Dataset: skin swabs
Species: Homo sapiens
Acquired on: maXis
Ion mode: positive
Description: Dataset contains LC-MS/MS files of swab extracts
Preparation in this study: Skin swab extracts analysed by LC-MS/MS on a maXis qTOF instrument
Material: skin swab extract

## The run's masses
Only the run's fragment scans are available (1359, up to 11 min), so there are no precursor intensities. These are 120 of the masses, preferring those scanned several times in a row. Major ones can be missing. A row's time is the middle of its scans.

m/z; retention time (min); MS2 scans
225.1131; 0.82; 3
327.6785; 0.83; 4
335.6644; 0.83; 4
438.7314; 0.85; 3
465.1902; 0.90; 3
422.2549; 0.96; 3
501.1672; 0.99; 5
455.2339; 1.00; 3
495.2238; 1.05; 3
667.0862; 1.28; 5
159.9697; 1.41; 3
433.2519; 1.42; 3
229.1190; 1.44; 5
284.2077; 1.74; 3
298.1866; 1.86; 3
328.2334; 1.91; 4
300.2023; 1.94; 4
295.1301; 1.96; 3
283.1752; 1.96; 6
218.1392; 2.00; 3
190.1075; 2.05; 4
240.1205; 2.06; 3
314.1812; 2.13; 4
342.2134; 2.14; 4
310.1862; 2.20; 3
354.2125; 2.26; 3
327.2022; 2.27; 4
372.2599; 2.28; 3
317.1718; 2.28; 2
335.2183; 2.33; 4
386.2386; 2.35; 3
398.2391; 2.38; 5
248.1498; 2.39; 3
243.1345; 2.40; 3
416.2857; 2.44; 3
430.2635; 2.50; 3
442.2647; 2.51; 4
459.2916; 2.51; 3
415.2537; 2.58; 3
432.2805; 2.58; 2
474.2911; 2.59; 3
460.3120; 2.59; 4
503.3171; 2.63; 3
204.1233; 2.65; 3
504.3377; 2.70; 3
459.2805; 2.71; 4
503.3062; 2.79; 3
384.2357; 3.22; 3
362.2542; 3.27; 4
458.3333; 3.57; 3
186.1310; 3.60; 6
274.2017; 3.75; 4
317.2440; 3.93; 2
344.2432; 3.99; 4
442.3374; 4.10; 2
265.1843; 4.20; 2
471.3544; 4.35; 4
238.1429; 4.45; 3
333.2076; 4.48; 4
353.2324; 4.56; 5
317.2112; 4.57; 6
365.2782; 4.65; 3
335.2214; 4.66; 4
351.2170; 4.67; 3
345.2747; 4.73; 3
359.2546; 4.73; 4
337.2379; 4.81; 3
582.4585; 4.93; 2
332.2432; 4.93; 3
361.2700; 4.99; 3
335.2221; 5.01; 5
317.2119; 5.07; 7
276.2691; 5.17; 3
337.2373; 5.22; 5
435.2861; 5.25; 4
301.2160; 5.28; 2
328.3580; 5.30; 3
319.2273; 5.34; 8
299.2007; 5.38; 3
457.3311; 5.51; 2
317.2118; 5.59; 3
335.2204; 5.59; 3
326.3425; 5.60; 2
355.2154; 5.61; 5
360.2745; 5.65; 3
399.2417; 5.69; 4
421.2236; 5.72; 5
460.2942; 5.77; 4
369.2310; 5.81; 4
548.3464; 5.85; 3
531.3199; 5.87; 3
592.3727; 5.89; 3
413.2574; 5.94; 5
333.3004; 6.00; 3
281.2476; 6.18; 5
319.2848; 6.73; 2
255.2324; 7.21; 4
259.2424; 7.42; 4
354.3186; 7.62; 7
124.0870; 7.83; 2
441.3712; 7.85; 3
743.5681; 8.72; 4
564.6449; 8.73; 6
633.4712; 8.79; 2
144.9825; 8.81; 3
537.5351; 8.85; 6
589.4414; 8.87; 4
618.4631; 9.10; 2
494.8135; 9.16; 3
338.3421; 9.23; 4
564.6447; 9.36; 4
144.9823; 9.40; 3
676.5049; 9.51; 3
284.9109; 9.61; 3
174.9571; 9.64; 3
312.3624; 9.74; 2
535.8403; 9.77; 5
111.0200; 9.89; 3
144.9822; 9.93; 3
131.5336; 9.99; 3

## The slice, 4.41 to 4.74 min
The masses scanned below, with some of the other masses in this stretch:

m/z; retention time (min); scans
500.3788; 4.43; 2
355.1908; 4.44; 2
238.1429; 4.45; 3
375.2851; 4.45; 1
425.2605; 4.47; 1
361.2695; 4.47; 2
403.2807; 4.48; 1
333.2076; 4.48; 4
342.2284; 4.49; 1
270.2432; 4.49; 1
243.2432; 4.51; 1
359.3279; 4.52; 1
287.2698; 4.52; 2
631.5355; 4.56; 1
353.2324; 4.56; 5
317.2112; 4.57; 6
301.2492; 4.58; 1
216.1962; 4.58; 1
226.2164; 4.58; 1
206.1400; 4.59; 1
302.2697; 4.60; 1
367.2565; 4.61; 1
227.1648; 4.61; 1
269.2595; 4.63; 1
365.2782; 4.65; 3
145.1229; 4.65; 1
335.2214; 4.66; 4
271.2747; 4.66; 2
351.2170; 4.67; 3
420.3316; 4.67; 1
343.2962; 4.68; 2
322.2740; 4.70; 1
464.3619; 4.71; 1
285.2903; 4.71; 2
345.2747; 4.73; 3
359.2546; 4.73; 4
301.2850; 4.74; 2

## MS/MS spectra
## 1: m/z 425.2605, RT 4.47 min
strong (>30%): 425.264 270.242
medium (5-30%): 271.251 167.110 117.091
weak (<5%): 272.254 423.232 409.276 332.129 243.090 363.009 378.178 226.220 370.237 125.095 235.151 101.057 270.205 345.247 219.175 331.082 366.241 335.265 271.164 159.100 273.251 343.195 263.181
Likely formula C20H38N2O6 ([M+Na]+, ion C20H38N2NaO6+). This scan alone may not settle the call. Estimated probability 0.72.
Candidates for C20H38N2O6 [M+Na]+, with the chance of each:
- 0.33 CCCCCCCCCCCC(=O)N(CCO)CCN(CC(=O)O)CC(=O)O
- 0.05 CCCCCCCCCCCCN(CCN(CC(=O)O)CC(=O)O)CC(=O)O
- 0.62 none of these
Annotated peaks:
- 117.091: C6H13O2+
- 125.095: C8H13O+
- 219.175: C15H23O+
- 235.151: C11H23O5+
- 270.242: C16H32NO2+
- 345.247: C19H34N2NaO2+
- 425.264: C20H38N2NaO6+ precursor

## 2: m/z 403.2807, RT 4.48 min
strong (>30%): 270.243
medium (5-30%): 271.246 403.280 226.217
Comes out with scan 1, and the two masses fit one molecule, C20H38N2O6, as [M+Na]+ there and [M+H]+ here. So this ion is probably C20H39N2O6+.
Candidates for C20H38N2O6 [M+H]+, with the chance of each:
- 0.43 CCCCCCCCCCCC(=O)N(CCO)CCN(CC(=O)O)CC(=O)O
- 0.57 none of these
Annotated peaks:
- 226.217: C14H28NO+
- 270.243: C16H32NO2+
- 403.280: C20H39N2O6+ precursor

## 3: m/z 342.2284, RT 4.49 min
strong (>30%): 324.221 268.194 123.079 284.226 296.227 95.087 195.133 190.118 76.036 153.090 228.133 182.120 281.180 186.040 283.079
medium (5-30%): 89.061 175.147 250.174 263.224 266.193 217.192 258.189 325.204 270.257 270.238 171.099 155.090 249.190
Neutral losses: NH3 to 325.204. Low-mass fragments fit 89.061 C4H9O2+. Commonly read as 89.061 (polyethylene glycol unit), though other structures fit.

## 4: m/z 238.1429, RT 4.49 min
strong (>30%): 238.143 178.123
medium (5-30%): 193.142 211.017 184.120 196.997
Likely formula C13H19NO3 ([M+H]+, ion C13H20NO3+). This scan alone may not settle the call. Estimated probability 0.72.
Annotated peaks:
- 178.123: C11H16NO+
- 238.143: C13H20NO3+ precursor

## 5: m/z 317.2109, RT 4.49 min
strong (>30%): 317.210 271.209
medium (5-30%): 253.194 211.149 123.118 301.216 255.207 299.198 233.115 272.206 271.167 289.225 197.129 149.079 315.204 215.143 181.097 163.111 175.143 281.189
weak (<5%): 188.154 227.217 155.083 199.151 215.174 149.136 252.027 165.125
Likely formula C20H28O3 ([M+H]+, ion C20H29O3+).

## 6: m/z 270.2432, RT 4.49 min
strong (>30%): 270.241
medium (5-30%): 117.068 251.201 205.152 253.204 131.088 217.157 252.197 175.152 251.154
Ion formula probably C16H32NO2+.

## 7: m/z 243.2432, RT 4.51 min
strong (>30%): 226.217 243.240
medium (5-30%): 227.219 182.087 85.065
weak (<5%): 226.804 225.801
Likely formula C14H30N2O ([M+H]+, ion C14H31N2O+). Estimated probability 0.74.
Annotated peaks:
- 85.065: C5H9O+
- 226.217: C14H28NO+
- 243.240: C14H31N2O+ precursor

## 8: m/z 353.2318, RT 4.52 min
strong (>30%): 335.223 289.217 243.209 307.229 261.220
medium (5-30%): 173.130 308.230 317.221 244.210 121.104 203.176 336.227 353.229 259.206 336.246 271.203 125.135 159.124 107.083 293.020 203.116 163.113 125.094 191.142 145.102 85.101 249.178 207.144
Likely formula C20H32O5 ([M+H]+, ion C20H33O5+). Estimated probability 0.93.
Annotated peaks:
- 85.101: C6H13+
- 145.102: C11H13+
- 163.113: C11H15O+
- 173.130: C13H17+
- 191.142: C13H19O+
- 243.209: C18H27+
- 259.206: C18H27O+
- 261.220: C18H29O+
- 271.203: C19H27O+
- 289.217: C19H29O2+
- 307.229: C19H31O3+
- 335.223: C20H31O4+
- 353.229: C20H33O5+ precursor

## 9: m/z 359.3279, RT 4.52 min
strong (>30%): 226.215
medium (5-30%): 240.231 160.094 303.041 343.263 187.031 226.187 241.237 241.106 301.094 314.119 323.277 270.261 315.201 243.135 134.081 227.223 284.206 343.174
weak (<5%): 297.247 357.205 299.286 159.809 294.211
[M]+ of C20H43N2O3; a weak lead is CCCCCCCCCCCC(=O)NCCC[N+](C)(C)CC(O)CO or something close to it. Estimated probability 0.68. Class: Fatty Acyls. This scan alone may not settle the call.
Annotated peaks:
- 134.081: C5H12NO3+
- 226.215: C14H28NO+
- 240.231: C15H30NO+

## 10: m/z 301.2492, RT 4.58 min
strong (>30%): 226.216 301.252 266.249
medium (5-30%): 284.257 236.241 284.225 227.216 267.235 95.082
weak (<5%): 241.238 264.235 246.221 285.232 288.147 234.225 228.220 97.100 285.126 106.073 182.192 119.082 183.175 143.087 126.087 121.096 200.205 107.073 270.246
Likely formula C16H32N2O3 ([M+H]+, ion C16H33N2O3+). Estimated probability 0.95. Class: Carboxylic acids and derivatives.
Candidates for C16H32N2O3 [M+H]+, with the chance of each:
- 0.37 2-[2-(dodecanoylamino)ethylamino]acetic acid, CCCCCCCCCCCC(=O)NCCNCC(=O)O
- 0.63 none of these
Annotated peaks:
- 226.216: C14H28NO+
- 284.225: C16H30NO3+

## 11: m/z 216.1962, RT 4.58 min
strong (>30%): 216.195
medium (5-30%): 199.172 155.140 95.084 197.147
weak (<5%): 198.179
The ion is C12H26NO2+. This scan alone may not settle the call.

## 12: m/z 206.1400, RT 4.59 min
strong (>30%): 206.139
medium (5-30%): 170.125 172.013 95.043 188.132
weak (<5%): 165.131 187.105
The ion is C9H20NO4+. This scan alone may not settle the call.

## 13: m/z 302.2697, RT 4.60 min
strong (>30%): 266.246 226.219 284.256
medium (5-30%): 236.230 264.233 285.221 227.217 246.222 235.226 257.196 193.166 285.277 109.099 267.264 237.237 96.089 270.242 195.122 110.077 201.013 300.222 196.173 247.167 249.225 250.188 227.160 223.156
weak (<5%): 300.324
Ion formula probably C17H36NO3+.

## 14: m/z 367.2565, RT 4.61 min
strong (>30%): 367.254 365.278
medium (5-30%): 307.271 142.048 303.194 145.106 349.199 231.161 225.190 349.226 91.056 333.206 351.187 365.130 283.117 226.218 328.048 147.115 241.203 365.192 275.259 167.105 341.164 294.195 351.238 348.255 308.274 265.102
Ion formula probably C18H36N2NaO4+. Another ion of the same compound would help confirm this.

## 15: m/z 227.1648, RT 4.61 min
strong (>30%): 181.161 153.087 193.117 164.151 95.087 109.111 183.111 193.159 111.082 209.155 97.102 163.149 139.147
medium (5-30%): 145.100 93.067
Neutral losses: H2O to 209.155, CH2O2 to 181.161, CH2O2 + H2O to 163.149. Low-mass fragments fit 163.149 C12H19+, 139.147 C10H19+, 111.082 C7H11O+, 97.102 C7H13+, 95.087 C7H11+.

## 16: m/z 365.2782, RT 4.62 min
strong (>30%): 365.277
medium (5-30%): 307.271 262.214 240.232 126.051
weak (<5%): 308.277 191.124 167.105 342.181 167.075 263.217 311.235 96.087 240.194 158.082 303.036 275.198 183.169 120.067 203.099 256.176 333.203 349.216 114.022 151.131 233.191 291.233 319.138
[M+Na]+ of C19H38N2O3; probably Lauramidopropyl betaine, CCCCCCCCCCCC(=O)NCCC[N+](C)(C)CC(=O)[O-] or a near isomer. Estimated probability 0.88. Class: Carboxylic acids and derivatives.
Annotated peaks:
- 126.051: C4H9NNaO2+
- 158.082: C7H12NO3+
- 233.191: C16H25O+
- 240.232: C15H30NO+
- 275.198: C16H28NaO2+
- 291.233: C19H31O2+
- 365.277: C19H38N2NaO3+ precursor

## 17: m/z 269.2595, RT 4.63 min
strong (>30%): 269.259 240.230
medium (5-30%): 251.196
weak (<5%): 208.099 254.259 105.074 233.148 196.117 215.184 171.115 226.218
Ion formula probably C16H33N2O+. This scan alone may not settle the call. Estimated probability 0.84.
Annotated peaks:
- 226.218: C14H28NO+
- 240.230: C15H30NO+
- 269.259: C16H33N2O+ precursor

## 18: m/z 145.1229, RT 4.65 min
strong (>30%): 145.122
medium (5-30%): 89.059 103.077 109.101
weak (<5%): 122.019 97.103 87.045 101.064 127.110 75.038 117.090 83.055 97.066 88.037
Likely formula C8H16O2 ([M+H]+, ion C8H17O2+). Estimated probability 0.94. Class: Fatty Acyls.
Candidates for C8H16O2 [M+H]+, with the chance of each:
- 0.23 octanoate, CCCCCCCC(=O)O
- 0.05 6-Methylheptanoic acid, CC(C)CCCCC(=O)O
- 0.04 Methyl heptanoate, CCCCCCC(=O)OC
- 0.68 none of these
Annotated peaks:
- 87.045: C4H7O2+
- 97.066: C6H9O+
- 97.103: C7H13+
- 103.077: C5H11O2+
- 109.101: C8H13+
- 117.090: C6H13O2+
- 127.110: C8H15O+
- 145.122: C8H17O2+ precursor

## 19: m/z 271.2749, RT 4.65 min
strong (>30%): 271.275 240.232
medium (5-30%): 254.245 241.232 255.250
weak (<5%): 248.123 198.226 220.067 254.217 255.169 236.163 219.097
Ion formula probably C16H35N2O+. This scan alone may not settle the call. Estimated probability 0.79.
Annotated peaks:
- 240.232: C15H30NO+
- 254.245: C16H32NO+
- 271.275: C16H35N2O+ precursor

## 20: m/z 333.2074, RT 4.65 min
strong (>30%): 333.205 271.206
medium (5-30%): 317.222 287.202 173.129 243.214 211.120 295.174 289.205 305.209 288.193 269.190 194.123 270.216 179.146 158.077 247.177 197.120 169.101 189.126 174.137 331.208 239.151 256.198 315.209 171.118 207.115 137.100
Ion formula probably C20H29O4+. Much of the strong signal is not assigned to this ion.

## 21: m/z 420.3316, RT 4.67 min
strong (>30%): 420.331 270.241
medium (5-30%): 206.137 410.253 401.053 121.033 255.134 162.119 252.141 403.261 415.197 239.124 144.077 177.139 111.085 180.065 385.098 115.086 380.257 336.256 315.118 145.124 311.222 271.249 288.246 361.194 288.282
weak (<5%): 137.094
Low-mass fragments fit 115.086 C5H11N2O+. Candidate ion formulas, none certain: C22H46NO6+, score 0.09.

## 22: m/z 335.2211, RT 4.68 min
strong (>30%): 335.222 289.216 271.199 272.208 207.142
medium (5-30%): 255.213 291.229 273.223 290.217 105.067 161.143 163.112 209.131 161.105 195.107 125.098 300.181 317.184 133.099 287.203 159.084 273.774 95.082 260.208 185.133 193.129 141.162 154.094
The ion is C20H31O4+. Much of the strong signal is not assigned to this ion.

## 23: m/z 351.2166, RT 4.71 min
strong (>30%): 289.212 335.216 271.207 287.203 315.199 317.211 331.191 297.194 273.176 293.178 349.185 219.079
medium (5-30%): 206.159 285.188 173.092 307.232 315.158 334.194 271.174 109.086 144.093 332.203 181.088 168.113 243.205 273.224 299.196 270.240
Ion formula probably C20H31O5+. Much of the strong signal is not assigned to this ion.

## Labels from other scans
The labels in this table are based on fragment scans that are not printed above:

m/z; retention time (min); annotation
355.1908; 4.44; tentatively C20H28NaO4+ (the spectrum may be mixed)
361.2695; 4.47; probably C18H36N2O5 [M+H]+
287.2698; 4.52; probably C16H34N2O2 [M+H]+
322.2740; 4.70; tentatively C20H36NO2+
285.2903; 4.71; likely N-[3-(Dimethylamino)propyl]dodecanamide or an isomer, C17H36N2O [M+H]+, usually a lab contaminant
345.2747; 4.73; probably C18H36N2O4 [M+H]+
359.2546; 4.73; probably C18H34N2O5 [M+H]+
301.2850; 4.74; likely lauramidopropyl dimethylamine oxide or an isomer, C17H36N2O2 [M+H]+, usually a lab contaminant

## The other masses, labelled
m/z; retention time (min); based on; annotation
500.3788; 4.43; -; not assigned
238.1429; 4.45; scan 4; probably C13H19NO3 [M+H]+
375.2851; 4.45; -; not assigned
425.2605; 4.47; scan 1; probably C20H38N2O6 [M+Na]+
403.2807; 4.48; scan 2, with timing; probably [M+H]+ of the molecule that gives 425.2605 (C20H38N2O6)
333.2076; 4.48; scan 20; tentatively C20H29O4+ (the spectrum may be mixed)
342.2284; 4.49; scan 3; not assigned
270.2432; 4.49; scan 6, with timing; probably [M+H-NH3]+ of the molecule that gives 287.2698 (C16H34N2O2)
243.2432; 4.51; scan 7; probably C14H30N2O [M+H]+
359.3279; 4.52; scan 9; tentatively CCCCCCCCCCCC(=O)NCCC[N+](C)(C)CC(O)CO or an isomer, C20H43N2O3 [M]+, usually a lab contaminant
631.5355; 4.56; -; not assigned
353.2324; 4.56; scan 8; probably C20H32O5 [M+H]+
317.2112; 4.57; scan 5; probably C20H28O3 [M+H]+
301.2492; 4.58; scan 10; probably C16H32N2O3 [M+H]+
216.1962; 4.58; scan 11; probably C12H26NO2+
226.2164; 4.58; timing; probably [M+H-NH3]+ of the molecule that gives 243.2432 (C14H30N2O)
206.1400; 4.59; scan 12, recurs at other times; probably C9H20NO4+ (perhaps background, or a peak's tail)
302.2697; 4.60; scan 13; tentatively C17H36NO3+
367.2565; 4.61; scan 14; tentatively C18H36N2NaO4+
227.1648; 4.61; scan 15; not assigned
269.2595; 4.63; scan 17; tentatively C16H33N2O+
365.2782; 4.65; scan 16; likely Lauramidopropyl betaine or an isomer, C19H38N2O3 [M+Na]+, usually a lab contaminant
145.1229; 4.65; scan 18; probably C8H16O2 [M+H]+
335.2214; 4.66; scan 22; probably C20H31O4+ (the spectrum may be mixed)
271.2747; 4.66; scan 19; tentatively C16H35N2O+
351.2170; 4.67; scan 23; tentatively C20H31O5+ (the spectrum may be mixed)
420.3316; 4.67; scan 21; not assigned
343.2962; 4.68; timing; probably [M+H]+ of the molecule that gives 365.2782 (likely Lauramidopropyl betaine or an isomer), usually a lab contaminant
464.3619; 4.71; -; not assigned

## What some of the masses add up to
- At 4.47 min, 2 masses probably come from one molecule, C20H38N2O6: 425.2605 [M+Na]+ and 403.2807 [M+H]+.
- At 4.51 min, 2 masses probably come from one molecule, C14H30N2O: 243.2432 [M+H]+ and 226.2164 [M+H-NH3]+.
- At 4.52 min, 2 masses probably come from one molecule, C16H34N2O2: 287.2698 [M+H]+ and 270.2432 [M+H-NH3]+.
- At 4.65 min, 2 masses probably come from one molecule, likely Lauramidopropyl betaine or an isomer (C19H38N2O3), usually a lab contaminant: 365.2782 [M+Na]+ and 343.2962 [M+H]+.